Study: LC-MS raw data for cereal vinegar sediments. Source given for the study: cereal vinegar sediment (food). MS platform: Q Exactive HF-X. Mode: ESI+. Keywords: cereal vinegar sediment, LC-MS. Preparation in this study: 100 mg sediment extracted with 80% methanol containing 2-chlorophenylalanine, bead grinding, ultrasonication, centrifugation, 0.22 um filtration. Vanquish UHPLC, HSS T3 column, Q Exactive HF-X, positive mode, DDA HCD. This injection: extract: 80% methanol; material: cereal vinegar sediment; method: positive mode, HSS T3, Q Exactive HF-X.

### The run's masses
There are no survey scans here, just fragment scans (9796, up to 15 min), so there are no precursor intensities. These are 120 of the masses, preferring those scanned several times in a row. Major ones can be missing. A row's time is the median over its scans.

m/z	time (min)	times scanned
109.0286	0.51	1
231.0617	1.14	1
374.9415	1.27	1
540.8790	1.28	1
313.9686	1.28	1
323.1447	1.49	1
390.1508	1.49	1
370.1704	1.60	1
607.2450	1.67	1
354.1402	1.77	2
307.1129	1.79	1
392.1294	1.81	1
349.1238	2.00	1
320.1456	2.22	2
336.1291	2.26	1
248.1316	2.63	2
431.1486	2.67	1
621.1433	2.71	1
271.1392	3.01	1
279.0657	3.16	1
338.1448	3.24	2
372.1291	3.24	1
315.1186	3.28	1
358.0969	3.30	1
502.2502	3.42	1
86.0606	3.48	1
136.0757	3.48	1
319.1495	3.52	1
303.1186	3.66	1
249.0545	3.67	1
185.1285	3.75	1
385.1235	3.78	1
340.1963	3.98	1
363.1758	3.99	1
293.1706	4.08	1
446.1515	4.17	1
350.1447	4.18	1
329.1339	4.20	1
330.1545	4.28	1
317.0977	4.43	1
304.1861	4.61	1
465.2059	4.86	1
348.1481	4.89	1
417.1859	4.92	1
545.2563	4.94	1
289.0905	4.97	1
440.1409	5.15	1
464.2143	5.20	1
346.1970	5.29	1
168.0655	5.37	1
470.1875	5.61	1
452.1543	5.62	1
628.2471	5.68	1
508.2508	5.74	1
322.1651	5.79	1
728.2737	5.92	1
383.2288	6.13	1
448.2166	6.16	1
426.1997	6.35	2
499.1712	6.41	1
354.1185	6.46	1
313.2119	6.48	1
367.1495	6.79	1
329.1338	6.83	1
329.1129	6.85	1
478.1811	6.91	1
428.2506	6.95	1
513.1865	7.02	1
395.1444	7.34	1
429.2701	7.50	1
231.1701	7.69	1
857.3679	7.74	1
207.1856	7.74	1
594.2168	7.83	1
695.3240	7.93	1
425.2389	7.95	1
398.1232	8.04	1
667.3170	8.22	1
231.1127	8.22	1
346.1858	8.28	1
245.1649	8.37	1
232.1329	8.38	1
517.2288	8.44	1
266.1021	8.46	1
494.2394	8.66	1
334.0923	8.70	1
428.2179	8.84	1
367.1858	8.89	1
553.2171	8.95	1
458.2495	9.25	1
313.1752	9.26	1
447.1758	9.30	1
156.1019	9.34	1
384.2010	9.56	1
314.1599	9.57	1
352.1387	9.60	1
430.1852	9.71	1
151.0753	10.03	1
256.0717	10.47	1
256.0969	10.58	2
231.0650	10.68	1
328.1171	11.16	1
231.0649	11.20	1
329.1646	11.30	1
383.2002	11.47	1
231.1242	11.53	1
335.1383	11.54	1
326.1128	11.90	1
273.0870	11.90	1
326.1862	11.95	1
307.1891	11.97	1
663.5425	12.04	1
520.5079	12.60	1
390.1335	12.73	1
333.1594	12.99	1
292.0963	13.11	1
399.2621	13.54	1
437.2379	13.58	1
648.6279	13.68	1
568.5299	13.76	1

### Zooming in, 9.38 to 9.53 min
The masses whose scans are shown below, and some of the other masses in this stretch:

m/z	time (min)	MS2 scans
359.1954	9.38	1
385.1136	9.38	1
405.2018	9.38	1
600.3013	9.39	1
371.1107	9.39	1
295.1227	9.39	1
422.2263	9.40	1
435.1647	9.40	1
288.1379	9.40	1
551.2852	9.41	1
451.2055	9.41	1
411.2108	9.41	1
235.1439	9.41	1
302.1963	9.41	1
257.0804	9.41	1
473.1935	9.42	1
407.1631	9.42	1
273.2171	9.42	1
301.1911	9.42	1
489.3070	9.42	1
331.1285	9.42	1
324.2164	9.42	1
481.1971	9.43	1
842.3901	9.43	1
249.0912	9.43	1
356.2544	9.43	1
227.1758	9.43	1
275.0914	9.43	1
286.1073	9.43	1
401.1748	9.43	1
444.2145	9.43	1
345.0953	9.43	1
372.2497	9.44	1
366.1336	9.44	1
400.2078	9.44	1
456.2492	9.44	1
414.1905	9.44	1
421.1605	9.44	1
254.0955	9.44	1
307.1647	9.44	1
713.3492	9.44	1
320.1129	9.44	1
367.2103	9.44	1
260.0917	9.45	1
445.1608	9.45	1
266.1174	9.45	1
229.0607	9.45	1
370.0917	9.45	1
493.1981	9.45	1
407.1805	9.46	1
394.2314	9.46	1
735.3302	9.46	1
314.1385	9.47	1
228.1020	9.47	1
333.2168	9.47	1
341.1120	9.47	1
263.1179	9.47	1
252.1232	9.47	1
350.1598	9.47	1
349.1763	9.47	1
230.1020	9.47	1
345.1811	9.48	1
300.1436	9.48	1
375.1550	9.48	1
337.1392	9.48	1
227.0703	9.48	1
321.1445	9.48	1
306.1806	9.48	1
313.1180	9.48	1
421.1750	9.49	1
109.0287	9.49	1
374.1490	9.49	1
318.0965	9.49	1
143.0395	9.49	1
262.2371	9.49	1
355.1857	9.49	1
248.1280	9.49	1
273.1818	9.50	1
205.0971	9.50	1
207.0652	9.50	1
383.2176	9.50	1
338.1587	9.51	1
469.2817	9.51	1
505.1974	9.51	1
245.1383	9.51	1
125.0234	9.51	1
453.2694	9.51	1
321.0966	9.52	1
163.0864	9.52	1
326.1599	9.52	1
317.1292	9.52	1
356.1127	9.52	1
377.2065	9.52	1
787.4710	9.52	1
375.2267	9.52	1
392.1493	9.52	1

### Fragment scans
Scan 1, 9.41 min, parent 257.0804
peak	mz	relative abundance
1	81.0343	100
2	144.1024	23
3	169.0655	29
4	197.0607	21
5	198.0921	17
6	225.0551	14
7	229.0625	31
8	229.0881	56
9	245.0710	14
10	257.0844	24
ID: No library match. Formula: undetermined. Mass differences fit CH4O to 225.0551, C2H4O2 to 197.0607. By mass alone: 81.0343 C5H5O+.

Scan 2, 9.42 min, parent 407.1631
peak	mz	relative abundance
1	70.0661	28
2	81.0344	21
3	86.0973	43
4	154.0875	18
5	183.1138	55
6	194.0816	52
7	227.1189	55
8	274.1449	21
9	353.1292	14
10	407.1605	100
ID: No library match. Candidate ion formulas, none certain: C20H27N2O5S+, score 0.38. By mass alone: 154.0875 C8H12NO2+, 86.0973 C5H12N+, 81.0344 C5H5O+. Often a marker: 86.0973 (leucine or isoleucine immonium); isomers are possible.

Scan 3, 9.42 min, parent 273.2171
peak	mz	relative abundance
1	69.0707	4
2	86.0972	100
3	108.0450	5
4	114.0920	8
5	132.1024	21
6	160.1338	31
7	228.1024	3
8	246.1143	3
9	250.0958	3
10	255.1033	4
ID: Ion C14H29N2O3+, likely [M+H]+ of C14H28N2O3; structure open. Class: Carboxylic acids and derivatives.
Peaks:
160.1338 C8H18NO2+ loss of C6H11NO
132.1024 C6H14NO2+ loss of C8H15NO
114.0920 C6H12NO+ loss of C8H17NO2
108.0450 C6H6NO+
86.0972 C5H12N+ loss of C9H17NO3

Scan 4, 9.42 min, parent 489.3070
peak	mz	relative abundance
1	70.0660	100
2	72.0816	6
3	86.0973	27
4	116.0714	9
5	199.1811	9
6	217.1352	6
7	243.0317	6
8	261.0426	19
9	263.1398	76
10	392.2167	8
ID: Ion C26H41N4O5+, likely [M+H]+ of C26H40N4O5; structure open.
Structure candidates for C26H40N4O5 [M+H]+, most likely first:
CCC(C)C(NC(=O)C(N)CC(C)C)C(=O)N1CCCC1C(=O)NC(Cc1ccccc1)C(=O)O (in silico): 0.07
CC(C)CC(N)C(=O)NC(CC(C)C)C(=O)N1CCCC1C(=O)NC(Cc1ccccc1)C(=O)O (in silico): 0.05
CCC(C)C(N)C(=O)NC(C(=O)N1CCCC1C(=O)NC(Cc1ccccc1)C(=O)O)C(C)CC (in silico): 0.04
CCC(C)C(N)C(=O)NC(CC(C)C)C(=O)N1CCCC1C(=O)NC(Cc1ccccc1)C(=O)O (in silico): 0.03
something else: 0.81
Peaks:
263.1398 C14H19N2O3+
217.1352 C13H17N2O+
199.1811 C11H23N2O+
116.0714 C5H10NO2+
86.0973 C5H12N+
72.0816 C4H10N+
70.0660 C4H8N+

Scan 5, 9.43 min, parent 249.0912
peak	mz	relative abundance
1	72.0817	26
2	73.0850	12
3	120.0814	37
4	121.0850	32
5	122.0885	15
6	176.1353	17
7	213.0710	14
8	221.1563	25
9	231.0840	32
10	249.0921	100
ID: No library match. Formula: undetermined. Mass differences fit 2 H2O to 213.0710. By mass alone: 120.0814 C8H10N+, 72.0817 C4H10N+. Often a marker: 120.0814 (phenylalanine immonium); isomers are possible.

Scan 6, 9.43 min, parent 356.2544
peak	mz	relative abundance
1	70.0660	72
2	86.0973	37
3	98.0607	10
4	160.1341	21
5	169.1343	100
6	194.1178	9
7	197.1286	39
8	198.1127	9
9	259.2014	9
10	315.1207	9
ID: Ion C18H34N3O4+, likely [M+H]+ of C18H33N3O4; structure open.
Peaks:
198.1127 C10H16NO3+ loss of C8H18N2O
197.1286 C10H17N2O2+ loss of C8H17NO2
194.1178 C11H16NO2+ loss of C7H18N2O2
169.1343 C9H17N2O+ loss of C9H17NO3
160.1341 C8H18NO2+ loss of C10H16N2O2
98.0607 C5H8NO+
86.0973 C5H12N+
70.0660 C4H8N+

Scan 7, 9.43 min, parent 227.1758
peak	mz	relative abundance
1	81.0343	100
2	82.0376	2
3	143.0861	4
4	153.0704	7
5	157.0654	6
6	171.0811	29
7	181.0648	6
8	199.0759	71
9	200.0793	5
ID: Ion C12H23N2O2+, likely [M+H]+ of C12H22N2O2; structure open.
Structure candidates for C12H22N2O2 [M+H]+, most likely first:
Cyclo(L-leucyl-leucyl), CC(C)CC1NC(=O)C(CC(C)C)NC1=O: 0.09
Cyclo-(Leu-Ile), CCC(C)C1N=C(O)C(CC(C)C)N=C1O: 0.05
something else: 0.86
Peaks:
81.0343 C5H5O+ loss of C7H18N2O

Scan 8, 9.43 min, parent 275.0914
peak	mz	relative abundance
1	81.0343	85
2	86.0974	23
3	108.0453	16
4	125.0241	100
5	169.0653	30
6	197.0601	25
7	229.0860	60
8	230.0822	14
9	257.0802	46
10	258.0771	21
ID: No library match. Formula: undetermined. Mass differences fit CH2O2 to 229.0860. By mass alone: 125.0241 C6H5O3+, 108.0453 C6H6NO+, 86.0974 C5H12N+, 81.0343 C5H5O+. Often a marker: 86.0974 (leucine or isoleucine immonium); isomers are possible.

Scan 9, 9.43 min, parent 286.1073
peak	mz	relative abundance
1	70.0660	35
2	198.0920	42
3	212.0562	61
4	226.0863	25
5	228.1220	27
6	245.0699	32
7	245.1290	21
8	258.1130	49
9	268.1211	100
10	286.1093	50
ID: Tentative composition C16H16NO4+. A better scan would help confirm this.

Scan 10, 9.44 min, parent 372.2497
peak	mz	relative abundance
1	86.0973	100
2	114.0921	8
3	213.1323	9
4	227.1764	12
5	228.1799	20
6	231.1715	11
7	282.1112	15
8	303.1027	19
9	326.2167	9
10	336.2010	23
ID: Ion C18H34N3O5+, likely [M+H]+ of C18H33N3O5; structure open.
Peaks:
231.1715 C11H23N2O3+ loss of C7H11NO2
227.1764 C12H23N2O2+ loss of C6H11NO3
114.0921 C6H12NO+
86.0973 C5H12N+

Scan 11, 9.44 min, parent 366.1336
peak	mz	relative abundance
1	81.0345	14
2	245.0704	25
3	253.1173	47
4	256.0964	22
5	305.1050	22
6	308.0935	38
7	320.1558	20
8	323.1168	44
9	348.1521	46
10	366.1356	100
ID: Tentative composition C21H20NO5+.

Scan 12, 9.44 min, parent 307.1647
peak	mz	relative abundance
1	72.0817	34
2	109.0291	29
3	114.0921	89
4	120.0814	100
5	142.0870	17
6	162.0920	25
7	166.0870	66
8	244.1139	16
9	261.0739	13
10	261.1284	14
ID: Ion C16H23N2O4+, likely [M+H]+ of C16H22N2O4; structure open.
Peaks:
166.0870 C9H12NO2+ loss of C7H11NO2
162.0920 C10H12NO+ loss of C6H11NO3
142.0870 C7H12NO2+ loss of C9H11NO2
120.0814 C8H10N+ loss of C8H13NO4
114.0921 C6H12NO+ loss of C10H11NO3
109.0291 C6H5O2+ loss of C10H18N2O2
72.0817 C4H10N+

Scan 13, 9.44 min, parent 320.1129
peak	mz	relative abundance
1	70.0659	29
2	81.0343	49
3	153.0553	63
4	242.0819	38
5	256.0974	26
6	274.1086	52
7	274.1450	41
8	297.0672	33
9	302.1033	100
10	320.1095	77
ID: Ion C16H18NO6+, likely [M+H]+ of C16H17NO6; structure open.
Peaks:
302.1033 C16H16NO5+ loss of H2O
274.1086 C15H16NO4+ loss of CH2O2
256.0974 C15H14NO3+ loss of CH2O2 + H2O
242.0819 C14H12NO3+ loss of C2H6O3
153.0553 C8H9O3+ loss of C8H9NO3
81.0343 C5H5O+
70.0659 C4H8N+

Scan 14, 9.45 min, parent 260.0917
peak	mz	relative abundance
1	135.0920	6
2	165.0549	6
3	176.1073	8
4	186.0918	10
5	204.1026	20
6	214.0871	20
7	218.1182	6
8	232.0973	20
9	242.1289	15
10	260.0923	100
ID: Ion formula C14H14NO4+; adduct and structure open.
Peaks:
260.0923 precursor
232.0973 C13H14NO3+ loss of CO
214.0871 C13H12NO2+ loss of CH2O2
204.1026 C12H14NO2+ loss of C2O2
186.0918 C12H12NO+ loss of C2H2O3
176.1073 C11H14NO+ loss of C3O3
165.0549 C9H9O3+ loss of C5H5NO

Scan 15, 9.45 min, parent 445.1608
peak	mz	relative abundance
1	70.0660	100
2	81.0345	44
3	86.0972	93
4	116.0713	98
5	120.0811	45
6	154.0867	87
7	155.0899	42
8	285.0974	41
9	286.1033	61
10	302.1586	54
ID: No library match. Formula: undetermined. By mass alone: 154.0867 C8H12NO2+, 120.0811 C8H10N+, 116.0713 C5H10NO2+, 86.0972 C5H12N+, 81.0345 C5H5O+, 70.0660 C4H8N+. Often a marker: 120.0811 (phenylalanine immonium), 86.0972 (leucine or isoleucine immonium), 70.0660 (proline immonium); isomers are possible.

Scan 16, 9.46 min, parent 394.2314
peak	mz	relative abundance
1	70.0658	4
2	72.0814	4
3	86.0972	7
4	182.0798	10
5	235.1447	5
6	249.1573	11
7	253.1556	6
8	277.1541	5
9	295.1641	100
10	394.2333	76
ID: Appears at about the same time as scan 10, and the two masses fit one molecule, C18H33N3O5, as [M+H]+ there and [M+Na]+ here. The ion is then C18H33N3NaO5+.
Peaks:
394.2333 precursor
295.1641 C13H24N2NaO4+ loss of C5H9NO
277.1541 C13H22N2NaO3+ loss of C5H11NO2
253.1556 C13H21N2O3+ loss of C5H12NNaO2
235.1447 C13H19N2O2+
182.0798 C7H13NNaO3+
86.0972 C5H12N+
72.0814 C4H10N+
70.0658 C4H8N+

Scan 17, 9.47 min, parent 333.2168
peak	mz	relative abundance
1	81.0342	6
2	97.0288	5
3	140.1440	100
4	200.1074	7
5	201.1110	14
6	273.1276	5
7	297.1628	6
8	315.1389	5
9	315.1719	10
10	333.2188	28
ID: Tentative composition C19H29N2O3+.
Peaks:
333.2188 precursor
200.1074 C13H14NO+ loss of C6H15NO2
140.1440 C9H18N+ loss of C10H11NO3
97.0288 C5H5O2+
81.0342 C5H5O+

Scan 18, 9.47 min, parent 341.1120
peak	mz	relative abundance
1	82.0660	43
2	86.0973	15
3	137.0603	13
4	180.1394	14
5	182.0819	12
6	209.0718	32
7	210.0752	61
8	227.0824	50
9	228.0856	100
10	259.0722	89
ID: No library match. Formula: undetermined. Mass differences fit C5H8O4 to 209.0718. By mass alone: 86.0973 C5H12N+, 82.0660 C5H8N+. Often a marker: 86.0973 (leucine or isoleucine immonium); isomers are possible.

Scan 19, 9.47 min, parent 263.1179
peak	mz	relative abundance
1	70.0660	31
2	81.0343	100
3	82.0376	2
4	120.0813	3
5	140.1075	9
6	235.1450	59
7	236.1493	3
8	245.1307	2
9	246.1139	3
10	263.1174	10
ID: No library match. Formula: undetermined. By mass alone: 140.1075 C8H14NO+, 81.0343 C5H5O+, 70.0660 C4H8N+. Often a marker: 70.0660 (proline immonium); isomers are possible.

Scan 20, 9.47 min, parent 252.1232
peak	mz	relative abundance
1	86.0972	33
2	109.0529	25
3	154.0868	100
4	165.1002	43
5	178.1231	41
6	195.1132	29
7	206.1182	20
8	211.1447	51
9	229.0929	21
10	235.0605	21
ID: Ion C13H18NO4+, likely [M+H]+ of C13H17NO4; structure open.
Peaks:
206.1182 C12H16NO2+ loss of CH2O2
178.1231 C11H16NO+ loss of C2H2O3
154.0868 C8H12NO2+ loss of C5H6O2
109.0529 C6H7NO+•
86.0972 C5H12N+ loss of C8H6O4

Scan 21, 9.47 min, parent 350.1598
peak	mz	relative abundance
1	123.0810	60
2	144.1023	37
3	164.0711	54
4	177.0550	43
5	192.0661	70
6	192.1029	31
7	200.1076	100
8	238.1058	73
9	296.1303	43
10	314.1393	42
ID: Ion C18H24NO6+, likely [M+H]+ of C18H23NO6; structure open.
Peaks:
314.1393 C18H20NO4+ loss of 2 H2O
296.1303 C18H18NO3+ loss of 3 H2O
200.1076 C13H14NO+ loss of C5H10O5
192.1029 C11H14NO2+ loss of C7H10O4
192.0661 C10H10NO3+ loss of C8H14O3
177.0550 C10H9O3+ loss of C8H15NO3
164.0711 C9H10NO2+ loss of C9H14O4
144.1023 C7H14NO2+
123.0810 C8H11O+

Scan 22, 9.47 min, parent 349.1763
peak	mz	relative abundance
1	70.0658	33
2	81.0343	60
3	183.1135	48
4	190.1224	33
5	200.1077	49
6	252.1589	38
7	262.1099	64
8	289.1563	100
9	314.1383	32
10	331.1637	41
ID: Ion C18H25N2O5+, likely [M+H]+ of C18H24N2O5; structure open.
Peaks:
289.1563 C16H21N2O3+ loss of C2H4O2
200.1077 C13H14NO+ loss of C5H11NO4
183.1135 C9H15N2O2+ loss of C9H10O3
81.0343 C5H5O+
70.0658 C4H8N+

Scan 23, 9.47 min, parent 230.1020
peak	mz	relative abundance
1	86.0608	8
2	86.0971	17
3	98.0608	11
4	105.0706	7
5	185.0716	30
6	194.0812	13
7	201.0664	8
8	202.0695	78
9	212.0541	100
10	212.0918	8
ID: Tentative composition C10H16NO5+. The call may need more than this one scan.

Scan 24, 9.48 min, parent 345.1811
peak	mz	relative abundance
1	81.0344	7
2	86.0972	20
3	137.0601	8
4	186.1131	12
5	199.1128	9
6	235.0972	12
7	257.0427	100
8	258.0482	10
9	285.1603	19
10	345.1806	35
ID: Tentative composition C19H25N2O4+. The call may need more than this one scan.

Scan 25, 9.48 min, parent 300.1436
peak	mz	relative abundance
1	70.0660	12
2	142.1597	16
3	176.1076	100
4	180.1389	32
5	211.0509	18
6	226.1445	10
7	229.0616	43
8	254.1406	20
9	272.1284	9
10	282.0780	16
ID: Tentative composition C14H22NO6+.
Peaks:
254.1406 C13H20NO4+ loss of CH2O2
226.1445 C12H20NO3+ loss of C2H2O3
180.1389 C11H18NO+ loss of C3H4O5
176.1076 C11H14NO+ loss of C3H8O5
70.0660 C4H8N+

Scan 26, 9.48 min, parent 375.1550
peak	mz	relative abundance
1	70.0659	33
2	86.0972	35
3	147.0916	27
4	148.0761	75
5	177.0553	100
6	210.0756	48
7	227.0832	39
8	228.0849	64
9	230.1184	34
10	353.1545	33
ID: Ion C19H23N2O6+, likely [M+H]+ of C19H22N2O6; structure open.
Peaks:
230.1184 C14H16NO2+ loss of C5H7NO4
227.0832 C13H11N2O2+ loss of C6H12O4
177.0553 C10H9O3+ loss of C9H14N2O3
148.0761 C9H10NO+
147.0916 C9H11N2+
86.0972 C5H12N+
70.0659 C4H8N+

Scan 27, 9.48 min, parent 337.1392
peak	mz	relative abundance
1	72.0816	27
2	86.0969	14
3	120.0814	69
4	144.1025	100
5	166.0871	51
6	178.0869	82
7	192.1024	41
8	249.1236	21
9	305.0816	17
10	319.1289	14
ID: Ion C16H21N2O6+, likely [M+H]+ of C16H20N2O6; structure open.
Structure candidates for C16H20N2O6 [M+H]+, most likely first:
CC(=O)NC(CCC(=O)NC(Cc1ccccc1)C(=O)O)C(=O)O (in silico): 0.05
CC(=O)NC(Cc1ccccc1)C(=O)NC(CCC(=O)O)C(=O)O: 0.05
something else: 0.90
Peaks:
249.1236 C13H17N2O3+ loss of C3H4O3
192.1024 C11H14NO2+ loss of C5H7NO4
178.0869 C10H12NO2+ loss of C6H9NO4
166.0871 C9H12NO2+ loss of C7H9NO4
144.1025 C7H14NO2+ loss of C9H7NO4
120.0814 C8H10N+
86.0969 C5H12N+
72.0816 C4H10N+

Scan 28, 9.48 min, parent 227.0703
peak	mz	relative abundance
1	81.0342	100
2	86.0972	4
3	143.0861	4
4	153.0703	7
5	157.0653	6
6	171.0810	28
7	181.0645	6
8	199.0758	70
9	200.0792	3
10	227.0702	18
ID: Ion formula C14H11O3+; adduct and structure open.
Peaks:
227.0702 precursor
199.0758 C13H11O2+ loss of CO
171.0810 C12H11O+ loss of C2O2
157.0653 C11H9O+ loss of C3H2O2
153.0703 C12H9+ loss of C2H2O3
143.0861 C11H11+ loss of C3O3
81.0342 C5H5O+ loss of C9H6O2

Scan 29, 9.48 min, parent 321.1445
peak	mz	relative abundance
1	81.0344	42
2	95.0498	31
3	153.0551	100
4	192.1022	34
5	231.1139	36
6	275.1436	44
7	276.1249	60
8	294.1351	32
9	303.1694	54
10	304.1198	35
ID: Tentative composition C16H21N2O5+.
Peaks:
304.1198 C16H18NO5+ loss of NH3
294.1351 C15H20NO5+ loss of HCN
276.1249 C15H18NO4+ loss of CH3NO
231.1139 C13H15N2O2+ loss of C3H6O3
192.1022 C11H14NO2+ loss of C5H7NO3
153.0551 C8H9O3+ loss of C8H12N2O2
95.0498 C6H7O+
81.0344 C5H5O+

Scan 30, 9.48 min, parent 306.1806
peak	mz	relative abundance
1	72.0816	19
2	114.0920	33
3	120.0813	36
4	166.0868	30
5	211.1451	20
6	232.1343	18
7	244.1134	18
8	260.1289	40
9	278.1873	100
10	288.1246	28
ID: Tentative composition C16H24N3O3+.
Peaks:
278.1873 C15H24N3O2+ loss of CO
260.1289 C15H18NO3+ loss of CH6N2
232.1343 C14H18NO2+ loss of C2H6N2O
211.1451 C11H19N2O2+ loss of C5H5NO
166.0868 C9H12NO2+ loss of C7H12N2O
120.0813 C8H10N+ loss of C8H14N2O3
114.0920 C6H12NO+ loss of C10H12N2O2
72.0816 C4H10N+

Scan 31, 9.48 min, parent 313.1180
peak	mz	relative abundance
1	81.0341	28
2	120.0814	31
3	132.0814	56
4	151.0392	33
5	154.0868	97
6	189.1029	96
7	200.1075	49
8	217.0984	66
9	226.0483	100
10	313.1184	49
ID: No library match. Formula: undetermined. By mass alone: 154.0868 C8H12NO2+, 132.0814 C9H10N+, 120.0814 C8H10N+, 81.0341 C5H5O+. Often a marker: 120.0814 (phenylalanine immonium); isomers are possible.

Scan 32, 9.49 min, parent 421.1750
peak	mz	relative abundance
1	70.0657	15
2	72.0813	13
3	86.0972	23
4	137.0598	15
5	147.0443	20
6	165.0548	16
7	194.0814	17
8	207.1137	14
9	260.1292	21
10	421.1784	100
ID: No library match. Candidate ion formulas, none certain: C16H29N4O7S+, score 0.08. By mass alone: 86.0972 C5H12N+, 72.0813 C4H10N+, 70.0657 C4H8N+. Often a marker: 86.0972 (leucine or isoleucine immonium), 70.0657 (proline immonium); isomers are possible.

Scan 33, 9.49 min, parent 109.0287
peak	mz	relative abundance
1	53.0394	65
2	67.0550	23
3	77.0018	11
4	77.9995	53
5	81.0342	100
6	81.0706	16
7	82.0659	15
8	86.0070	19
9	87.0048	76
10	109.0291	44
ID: [M+H-H2O]+ of C6H6O3; a weak lead is 5-Hydroxymethyl-2-furancarboxaldehyde, O=Cc1ccc(CO)o1 or something close to it.

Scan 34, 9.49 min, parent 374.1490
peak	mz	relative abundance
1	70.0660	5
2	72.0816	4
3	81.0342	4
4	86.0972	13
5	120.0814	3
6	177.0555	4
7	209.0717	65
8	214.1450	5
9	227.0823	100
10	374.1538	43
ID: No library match. Candidate ion formulas, none certain: C22H20N3O3+, score 0.09. By mass alone: 86.0972 C5H12N+.

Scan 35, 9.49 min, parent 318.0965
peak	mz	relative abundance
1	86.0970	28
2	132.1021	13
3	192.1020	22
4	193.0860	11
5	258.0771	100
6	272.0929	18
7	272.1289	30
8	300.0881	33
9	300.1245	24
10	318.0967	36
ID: Tentative composition C16H16NO6+.
Peaks:
318.0967 precursor
300.0881 C16H14NO5+ loss of H2O
272.0929 C15H14NO4+ loss of CH2O2
258.0771 C14H12NO4+ loss of C2H4O2
193.0860 C11H13O3+ loss of C5H3NO3

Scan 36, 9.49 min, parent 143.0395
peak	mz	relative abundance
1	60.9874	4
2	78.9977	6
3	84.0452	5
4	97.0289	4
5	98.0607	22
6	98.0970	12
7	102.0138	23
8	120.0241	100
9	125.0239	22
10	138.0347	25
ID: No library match. Formula: undetermined. By mass alone: 98.0607 C5H8NO+, 84.0452 C4H6NO+.

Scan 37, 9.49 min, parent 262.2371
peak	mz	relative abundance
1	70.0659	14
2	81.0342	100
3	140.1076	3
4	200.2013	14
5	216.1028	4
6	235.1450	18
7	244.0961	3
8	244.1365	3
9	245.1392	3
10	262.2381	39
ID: Ion formula C14H32NO3+; adduct and structure open.
Peaks:
262.2381 precursor
200.2013 C12H26NO+ loss of C2H6O2
81.0342 C5H5O+
70.0659 C4H8N+

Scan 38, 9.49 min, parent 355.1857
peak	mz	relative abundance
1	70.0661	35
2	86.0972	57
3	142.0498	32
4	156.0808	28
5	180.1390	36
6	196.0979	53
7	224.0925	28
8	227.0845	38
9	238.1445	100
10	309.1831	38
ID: Ion C17H27N2O6+, likely [M+H]+ of C17H26N2O6; structure open.
Peaks:
309.1831 C16H25N2O4+ loss of CH2O2
238.1445 C13H20NO3+ loss of C4H7NO3
224.0925 C11H14NO4+ loss of C6H13NO2
196.0979 C10H14NO3+ loss of C7H13NO3
180.1390 C11H18NO+ loss of C6H9NO5
156.0808 C11H10N+
142.0498 C6H8NO3+
86.0972 C5H12N+
70.0661 C4H8N+

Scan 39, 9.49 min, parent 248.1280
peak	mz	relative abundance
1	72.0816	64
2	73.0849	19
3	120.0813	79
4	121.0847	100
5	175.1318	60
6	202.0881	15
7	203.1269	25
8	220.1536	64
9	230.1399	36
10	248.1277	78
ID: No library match. Formula: undetermined. Mass differences fit C2H6O to 202.0881. By mass alone: 120.0813 C8H10N+, 72.0816 C4H10N+. Often a marker: 120.0813 (phenylalanine immonium); isomers are possible.

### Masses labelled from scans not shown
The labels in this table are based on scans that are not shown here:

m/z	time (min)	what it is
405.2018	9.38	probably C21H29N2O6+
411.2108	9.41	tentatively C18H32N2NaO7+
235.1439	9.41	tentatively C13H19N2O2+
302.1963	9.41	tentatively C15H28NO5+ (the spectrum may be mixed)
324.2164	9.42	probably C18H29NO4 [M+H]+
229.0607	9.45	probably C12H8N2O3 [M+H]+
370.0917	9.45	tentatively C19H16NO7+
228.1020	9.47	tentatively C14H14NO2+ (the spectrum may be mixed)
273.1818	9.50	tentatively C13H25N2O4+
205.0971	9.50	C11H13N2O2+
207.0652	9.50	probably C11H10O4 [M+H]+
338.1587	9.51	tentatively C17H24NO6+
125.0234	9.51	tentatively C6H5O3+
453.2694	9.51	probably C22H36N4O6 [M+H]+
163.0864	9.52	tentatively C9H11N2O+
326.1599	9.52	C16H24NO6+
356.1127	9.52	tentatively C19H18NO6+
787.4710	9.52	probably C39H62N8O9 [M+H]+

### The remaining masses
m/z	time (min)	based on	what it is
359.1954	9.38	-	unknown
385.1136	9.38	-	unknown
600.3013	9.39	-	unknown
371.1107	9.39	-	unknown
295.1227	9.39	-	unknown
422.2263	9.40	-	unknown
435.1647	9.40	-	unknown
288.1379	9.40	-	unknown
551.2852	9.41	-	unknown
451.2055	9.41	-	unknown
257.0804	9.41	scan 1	unknown
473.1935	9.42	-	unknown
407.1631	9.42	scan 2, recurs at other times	unknown (perhaps background, or a peak's tail)
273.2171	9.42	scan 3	probably C14H28N2O3 [M+H]+
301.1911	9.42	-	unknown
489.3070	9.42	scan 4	probably C26H40N4O5 [M+H]+
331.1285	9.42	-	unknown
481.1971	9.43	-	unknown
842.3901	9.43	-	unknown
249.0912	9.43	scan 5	unknown
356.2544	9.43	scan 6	probably C18H33N3O4 [M+H]+
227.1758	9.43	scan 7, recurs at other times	probably C12H22N2O2 [M+H]+ (perhaps background, or a peak's tail)
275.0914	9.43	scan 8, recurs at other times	unknown (perhaps background, or a peak's tail)
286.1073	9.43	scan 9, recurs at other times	tentatively C16H16NO4+ (perhaps background, or a peak's tail)
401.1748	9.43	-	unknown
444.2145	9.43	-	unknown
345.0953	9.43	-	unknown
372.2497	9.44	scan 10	probably C18H33N3O5 [M+H]+
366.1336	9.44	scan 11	tentatively C21H20NO5+
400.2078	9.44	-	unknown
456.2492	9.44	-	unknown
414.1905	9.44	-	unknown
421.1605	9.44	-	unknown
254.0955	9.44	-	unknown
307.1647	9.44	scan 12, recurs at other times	probably C16H22N2O4 [M+H]+ (perhaps background, or a peak's tail)
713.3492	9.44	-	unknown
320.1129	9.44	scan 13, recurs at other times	probably C16H17NO6 [M+H]+ (perhaps background, or a peak's tail)
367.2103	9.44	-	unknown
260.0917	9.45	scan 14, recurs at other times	C14H14NO4+ (perhaps background, or a peak's tail)
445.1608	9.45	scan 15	unknown
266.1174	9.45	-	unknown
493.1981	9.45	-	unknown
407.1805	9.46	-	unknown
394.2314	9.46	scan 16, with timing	probably [M+Na]+ of the molecule that gives 372.2497 (C18H33N3O5)
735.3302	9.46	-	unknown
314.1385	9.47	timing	probably [M+H-2H2O]+ of the molecule that gives 350.1598 (C18H23NO6)
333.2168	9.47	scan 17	tentatively C19H29N2O3+
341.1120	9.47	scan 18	unknown
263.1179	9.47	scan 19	unknown
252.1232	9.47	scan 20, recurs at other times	probably C13H17NO4 [M+H]+ (perhaps background, or a peak's tail)
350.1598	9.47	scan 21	probably C18H23NO6 [M+H]+
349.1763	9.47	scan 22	probably C18H24N2O5 [M+H]+
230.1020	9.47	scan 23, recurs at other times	tentatively C10H16NO5+ (perhaps background, or a peak's tail)
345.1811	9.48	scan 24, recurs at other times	tentatively C19H25N2O4+ (perhaps background, or a peak's tail)
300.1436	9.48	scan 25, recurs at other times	tentatively C14H22NO6+ (perhaps background, or a peak's tail)
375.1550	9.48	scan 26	probably C19H22N2O6 [M+H]+
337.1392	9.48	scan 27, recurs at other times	probably C16H20N2O6 [M+H]+ (perhaps background, or a peak's tail)
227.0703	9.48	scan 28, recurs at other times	C14H11O3+ (perhaps background, or a peak's tail)
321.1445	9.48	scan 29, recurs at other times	tentatively C16H21N2O5+ (perhaps background, or a peak's tail)
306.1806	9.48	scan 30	tentatively C16H24N3O3+
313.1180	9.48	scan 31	unknown
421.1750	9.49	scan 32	unknown
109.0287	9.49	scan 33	tentatively 5-Hydroxymethyl-2-furancarboxaldehyde or an isomer, C6H6O3 [M+H-H2O]+
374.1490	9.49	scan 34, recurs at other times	unknown (perhaps background, or a peak's tail)
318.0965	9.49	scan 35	tentatively C16H16NO6+
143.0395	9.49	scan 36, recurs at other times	unknown (perhaps background, or a peak's tail)
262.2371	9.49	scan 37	C14H32NO3+
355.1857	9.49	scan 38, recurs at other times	probably C17H26N2O6 [M+H]+ (perhaps background, or a peak's tail)
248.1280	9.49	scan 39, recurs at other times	unknown (perhaps background, or a peak's tail)
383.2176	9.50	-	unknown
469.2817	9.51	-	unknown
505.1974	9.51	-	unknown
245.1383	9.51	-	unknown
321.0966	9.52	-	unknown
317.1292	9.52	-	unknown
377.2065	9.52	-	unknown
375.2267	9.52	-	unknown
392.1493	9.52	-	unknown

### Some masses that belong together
- At 9.44 min, 2 masses probably come from one molecule, C18H33N3O5: 372.2497 [M+H]+ and 394.2314 [M+Na]+.
- At 9.47 min, 2 masses probably come from one molecule, C18H23NO6: 350.1598 [M+H]+ and 314.1385 [M+H-2H2O]+.